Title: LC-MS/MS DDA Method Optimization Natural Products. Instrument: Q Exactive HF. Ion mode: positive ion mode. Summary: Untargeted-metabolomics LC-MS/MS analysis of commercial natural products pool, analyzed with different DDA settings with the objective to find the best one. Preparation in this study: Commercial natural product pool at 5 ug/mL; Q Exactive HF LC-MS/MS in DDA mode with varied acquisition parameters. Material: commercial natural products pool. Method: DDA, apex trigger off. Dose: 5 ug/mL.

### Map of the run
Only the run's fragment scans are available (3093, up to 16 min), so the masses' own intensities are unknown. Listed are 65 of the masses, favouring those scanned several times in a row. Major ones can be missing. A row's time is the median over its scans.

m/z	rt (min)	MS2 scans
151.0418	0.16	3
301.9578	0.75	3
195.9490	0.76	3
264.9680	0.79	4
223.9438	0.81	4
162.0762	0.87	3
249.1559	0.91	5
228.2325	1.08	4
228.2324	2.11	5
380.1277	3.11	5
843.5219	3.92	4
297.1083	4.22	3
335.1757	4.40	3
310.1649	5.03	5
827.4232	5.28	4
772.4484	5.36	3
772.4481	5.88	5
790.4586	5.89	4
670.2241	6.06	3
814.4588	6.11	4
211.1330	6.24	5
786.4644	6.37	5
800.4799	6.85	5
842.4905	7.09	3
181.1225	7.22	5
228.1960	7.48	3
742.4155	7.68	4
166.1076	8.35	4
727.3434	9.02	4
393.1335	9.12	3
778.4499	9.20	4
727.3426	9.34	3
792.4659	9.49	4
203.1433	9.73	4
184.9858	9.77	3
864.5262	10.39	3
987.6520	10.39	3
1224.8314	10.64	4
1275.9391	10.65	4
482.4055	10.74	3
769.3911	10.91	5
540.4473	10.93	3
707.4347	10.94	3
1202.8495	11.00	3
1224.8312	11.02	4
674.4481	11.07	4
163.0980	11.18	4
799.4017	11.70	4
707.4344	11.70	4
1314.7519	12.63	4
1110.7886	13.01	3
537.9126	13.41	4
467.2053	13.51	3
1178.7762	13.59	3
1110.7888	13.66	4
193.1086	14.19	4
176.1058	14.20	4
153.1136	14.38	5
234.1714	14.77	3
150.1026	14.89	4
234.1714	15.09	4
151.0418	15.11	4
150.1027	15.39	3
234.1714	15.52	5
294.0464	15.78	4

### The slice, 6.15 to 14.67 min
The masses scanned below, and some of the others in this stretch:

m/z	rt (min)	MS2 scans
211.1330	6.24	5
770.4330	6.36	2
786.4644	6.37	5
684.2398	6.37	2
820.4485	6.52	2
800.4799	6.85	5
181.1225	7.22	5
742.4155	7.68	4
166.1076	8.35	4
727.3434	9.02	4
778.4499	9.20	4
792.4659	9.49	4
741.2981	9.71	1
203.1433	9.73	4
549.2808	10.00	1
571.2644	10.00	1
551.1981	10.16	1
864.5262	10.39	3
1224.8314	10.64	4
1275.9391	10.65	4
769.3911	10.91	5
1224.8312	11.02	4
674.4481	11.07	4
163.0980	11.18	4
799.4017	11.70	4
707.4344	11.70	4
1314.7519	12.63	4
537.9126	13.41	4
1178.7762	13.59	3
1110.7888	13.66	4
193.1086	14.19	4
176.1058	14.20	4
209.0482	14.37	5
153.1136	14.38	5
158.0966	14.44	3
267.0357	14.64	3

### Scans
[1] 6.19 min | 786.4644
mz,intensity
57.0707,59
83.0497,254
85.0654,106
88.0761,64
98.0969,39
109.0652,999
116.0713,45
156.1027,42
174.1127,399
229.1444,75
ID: Neutral formula C40H67NO14 ([M+H]+); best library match Turimycin H-5, SMILES O1C(C)C(OC2CC(C)(O)C(OC(=O)CC(C)C)C(C)O2)C(N(C)C)C(O)C1OC1C(CC=O)CC(C)C(O)C=CC=CCC(C)OC(=O)CC(O)C1OC. Regioisomers cannot be ruled out by MS2.
Annotated peaks:
- 229.1444 = C12H21O4+ (piece *C1CC(C)(O)C(OC(=O)CC(C)C)C(C)O1)
- 174.1127 = C8H16NO3+
- 156.1027 = C8H14NO2+
- 116.0713 = C5H10NO2+
- 109.0652 = C7H9O+
- 98.0969 = C6H12N+
- 88.0761 = C4H10NO+
- 85.0654 = C5H9O+ (piece *C(=O)CC(C)C)
- 83.0497 = C5H7O+
- 57.0707 = C4H9+ (piece *CC(C)C)

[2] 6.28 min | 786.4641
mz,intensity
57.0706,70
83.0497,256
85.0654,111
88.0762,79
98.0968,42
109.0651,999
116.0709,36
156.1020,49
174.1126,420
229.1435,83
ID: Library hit: Turimycin H-5; C40H67NO14; [M+H]+; COC1C(O)CC(=O)OC(C)CC=CC=CC(O)C(C)CC(CC=O)C1OC1OC(C)C(OC2CC(C)(O)C(OC(=O)CC(C)C)C(C)O2)C(N(C)C)C1O. Regioisomers cannot be ruled out by MS2.
Annotated peaks:
- 229.1435 = C12H21O4+ (piece *C1CC(C)(O)C(OC(=O)CC(C)C)C(C)O1)
- 174.1126 = C8H16NO3+
- 156.1020 = C8H14NO2+
- 116.0709 = C5H10NO2+
- 109.0651 = C7H9O+
- 98.0968 = C6H12N+
- 88.0762 = C4H10NO+
- 85.0654 = C5H9O+ (piece *C(=O)CC(C)C)
- 83.0497 = C5H7O+
- 57.0706 = C4H9+ (piece *CC(C)C)

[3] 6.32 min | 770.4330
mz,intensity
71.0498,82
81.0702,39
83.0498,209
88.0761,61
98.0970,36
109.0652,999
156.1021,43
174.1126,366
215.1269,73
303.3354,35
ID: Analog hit: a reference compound | COC1C(O)CC(=O)OC(C)C=CC=CCC(=O)C(C)CC(CC=O)C1OC1OC(C)C(OC2CC(C)(O)C(OC(=O)CC(C)C)C(C)O2)C(N(C)C)C1O | [M+H]+ | delta -14.0157 | -CH2. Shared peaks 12, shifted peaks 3. That gives C39H63NO14 ([M+H]+). Likely change: one CH2 fewer (demethylated form or lower homolog).
Annotated peaks:
- 174.1126 = C8H16NO3+
- 156.1021 = C8H14NO2+
- 109.0652 = C7H9O+
- 98.0970 = C6H12N+
- 88.0761 = C4H10NO+
- 83.0498 = C5H7O+
- 81.0702 = C6H9+
- 71.0498 = C4H7O+

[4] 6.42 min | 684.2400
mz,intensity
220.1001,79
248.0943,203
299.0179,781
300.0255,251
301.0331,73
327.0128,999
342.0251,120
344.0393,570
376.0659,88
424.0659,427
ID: C33H43BrN5O6+; most likely C33H42BrN5O6 as [M+H]+. No structure assigned.
Annotated peaks:
- 424.0659 = C21H19BrN3O2+
- 376.0659 = C17H19BrN3O2+
- 344.0393 = C16H15BrN3O+
- 342.0251 = C16H13BrN3O+
- 327.0128 = C16H12BrN2O+
- 248.0943 = C14H10N5+

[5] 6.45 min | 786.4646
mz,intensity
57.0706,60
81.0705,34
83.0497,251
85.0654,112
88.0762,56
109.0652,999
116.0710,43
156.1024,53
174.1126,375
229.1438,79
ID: [M+H]+, C40H67NO14, COC1C(O)CC(=O)OC(C)CC=CC=CC(O)C(C)CC(CC=O)C1OC1OC(C)C(OC2CC(C)(O)C(OC(=O)CC(C)C)C(C)O2)C(N(C)C)C1O, Turimycin H-5 [level 2].
Annotated peaks:
- 229.1438 = C12H21O4+ (piece *C1CC(C)(O)C(OC(=O)CC(C)C)C(C)O1)
- 174.1126 = C8H16NO3+
- 156.1024 = C8H14NO2+
- 116.0710 = C5H10NO2+
- 109.0652 = C7H9O+
- 88.0762 = C4H10NO+
- 85.0654 = C5H9O+ (piece *C(=O)CC(C)C)
- 83.0497 = C5H7O+
- 81.0705 = C6H9+
- 57.0706 = C4H9+ (piece *CC(C)C)

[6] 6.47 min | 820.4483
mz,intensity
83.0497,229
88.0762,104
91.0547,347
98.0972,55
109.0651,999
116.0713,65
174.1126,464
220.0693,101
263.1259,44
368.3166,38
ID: Ion formula C43H66NO14+; adduct and structure open.
Annotated peaks:
- 174.1126 = C8H16NO3+
- 116.0713 = C5H10NO2+
- 109.0651 = C7H9O+
- 98.0972 = C6H12N+
- 91.0547 = C7H7+
- 88.0762 = C4H10NO+
- 83.0497 = C5H7O+

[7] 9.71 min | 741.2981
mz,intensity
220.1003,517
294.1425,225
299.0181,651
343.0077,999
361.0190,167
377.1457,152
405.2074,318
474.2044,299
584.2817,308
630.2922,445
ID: Tentative formulas, best first: C36H45N4O13+ 0.08.

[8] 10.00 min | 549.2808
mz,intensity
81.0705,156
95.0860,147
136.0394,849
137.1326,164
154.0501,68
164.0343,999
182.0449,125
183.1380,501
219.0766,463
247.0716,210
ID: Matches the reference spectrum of Antimycin A. Formula C28H40N2O9, ion [M+H]+, structure CCCCCCC1C(=O)OC(C)C(NC(=O)c2cccc(NC=O)c2O)C(=O)OC(C)C1OC(=O)CC(C)C.
Annotated peaks:
- 247.0716 = C12H11N2O4+
- 219.0766 = C11H11N2O3+
- 183.1380 = C11H19O2+
- 182.0449 = C8H8NO4+
- 164.0343 = C8H6NO3+ (piece *C(=O)c1cccc(NC=O)c1O)
- 154.0501 = C7H8NO3+
- 137.1326 = C10H17+
- 136.0394 = C7H6NO2+ (piece *c1cccc(NC=O)c1O)
- 95.0860 = C7H11+
- 81.0705 = C6H9+

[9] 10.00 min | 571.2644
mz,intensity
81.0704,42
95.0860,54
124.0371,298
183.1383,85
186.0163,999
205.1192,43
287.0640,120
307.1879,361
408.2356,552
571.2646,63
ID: Comes out with scan 8, and the two masses fit one molecule, C28H40N2O9, as [M+H]+ there and [M+Na]+ here. [M+Na]+ of C28H40N2O9; best candidate, uncertain: Antimycin A, CCCCCCC1C(=O)OC(C)C(NC(=O)c2cccc(NC=O)c2O)C(=O)OC(C)C1OC(=O)CC(C)C.
Ranked candidates for C28H40N2O9 [M+Na]+:
- 0.65 Antimycin A, CCCCCCC1C(=O)OC(C)C(NC(=O)c2cccc(NC=O)c2O)C(=O)OC(C)C1OC(=O)CC(C)C
- 0.14 Antimycin A1a, CCCCCCC1C(=O)OC(C)C(NC(=O)c2cccc(NC=O)c2O)C(=O)OC(C)C1OC(=O)C(C)CC
- 0.03 CCCCCCC1C(=O)OC(C)C(NC(=O)c2cccc(NC=O)c2O)C(=O)OC(C)C1C(C)(CC)C(=O)O
- 0.18 none of these
Annotated peaks:
- 571.2646 = precursor
- 408.2356 = C20H35NNaO6+ loss of C8H5NO3
- 287.0640 = C12H12N2NaO5+
- 205.1192 = C8H17N2O4+
- 186.0163 = C8H5NNaO3+
- 183.1383 = C11H19O2+
- 124.0371 = C4H7NNaO2+
- 95.0860 = C7H11+
- 81.0704 = C6H9+

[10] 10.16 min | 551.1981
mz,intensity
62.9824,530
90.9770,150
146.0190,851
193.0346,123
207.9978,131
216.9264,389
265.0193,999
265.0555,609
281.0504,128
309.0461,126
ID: Tentative formulas, best first: C24H39O10S2+ 0.20.

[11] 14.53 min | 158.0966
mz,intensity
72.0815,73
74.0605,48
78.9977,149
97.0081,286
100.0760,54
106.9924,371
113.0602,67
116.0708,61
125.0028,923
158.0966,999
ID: Ion formula C11H12N+; adduct and structure open. A better scan would help confirm this. Some main peaks are unassigned, so the spectrum may be mixed.

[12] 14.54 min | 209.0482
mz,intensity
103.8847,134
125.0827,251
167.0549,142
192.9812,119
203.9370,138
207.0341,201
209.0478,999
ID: Reads as siloxane background ion. A better scan would help confirm this.

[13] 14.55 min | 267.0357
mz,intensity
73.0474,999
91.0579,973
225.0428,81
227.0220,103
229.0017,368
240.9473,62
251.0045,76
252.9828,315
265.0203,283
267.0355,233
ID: Reads as metal adduct ion. A better scan would help confirm this.

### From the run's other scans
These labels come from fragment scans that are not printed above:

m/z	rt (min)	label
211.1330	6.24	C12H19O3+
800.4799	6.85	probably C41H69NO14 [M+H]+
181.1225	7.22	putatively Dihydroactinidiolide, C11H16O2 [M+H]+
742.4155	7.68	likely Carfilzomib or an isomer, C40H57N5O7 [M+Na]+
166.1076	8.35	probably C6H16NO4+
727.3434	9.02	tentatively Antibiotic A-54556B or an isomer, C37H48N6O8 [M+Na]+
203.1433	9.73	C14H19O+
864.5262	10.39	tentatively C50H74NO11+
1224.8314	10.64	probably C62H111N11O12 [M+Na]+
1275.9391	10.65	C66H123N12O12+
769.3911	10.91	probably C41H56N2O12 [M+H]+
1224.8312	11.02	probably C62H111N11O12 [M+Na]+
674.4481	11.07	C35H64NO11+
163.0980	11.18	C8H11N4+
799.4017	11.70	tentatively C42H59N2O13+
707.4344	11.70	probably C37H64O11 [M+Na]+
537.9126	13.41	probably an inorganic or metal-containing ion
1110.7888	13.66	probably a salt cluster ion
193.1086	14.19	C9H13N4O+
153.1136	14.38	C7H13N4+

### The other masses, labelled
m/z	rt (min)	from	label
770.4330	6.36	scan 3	probably C39H63NO14 [M+H]+
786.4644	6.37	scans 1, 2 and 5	putatively Turimycin H-5, C40H67NO14 [M+H]+
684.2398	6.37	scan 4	probably C33H42BrN5O6 [M+H]+
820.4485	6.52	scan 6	C43H66NO14+
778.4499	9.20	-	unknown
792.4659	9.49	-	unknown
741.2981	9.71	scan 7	unknown
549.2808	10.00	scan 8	putatively Antimycin A, C28H40N2O9 [M+H]+
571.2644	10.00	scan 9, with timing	probably [M+Na]+ of the molecule that gives 549.2808 (putatively Antimycin A)
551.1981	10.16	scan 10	unknown
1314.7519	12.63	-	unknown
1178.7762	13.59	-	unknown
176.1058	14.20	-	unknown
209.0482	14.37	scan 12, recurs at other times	probably a siloxane background ion (perhaps background, or a peak's tail)
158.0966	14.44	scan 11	probably C11H12N+ (the spectrum may be mixed)
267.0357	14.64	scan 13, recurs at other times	probably a metal adduct ion (perhaps background, or a peak's tail)

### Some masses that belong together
- At 10.00 min, 2 masses probably come from one molecule, putatively Antimycin A (C28H40N2O9): 549.2808 [M+H]+ and 571.2644 [M+Na]+.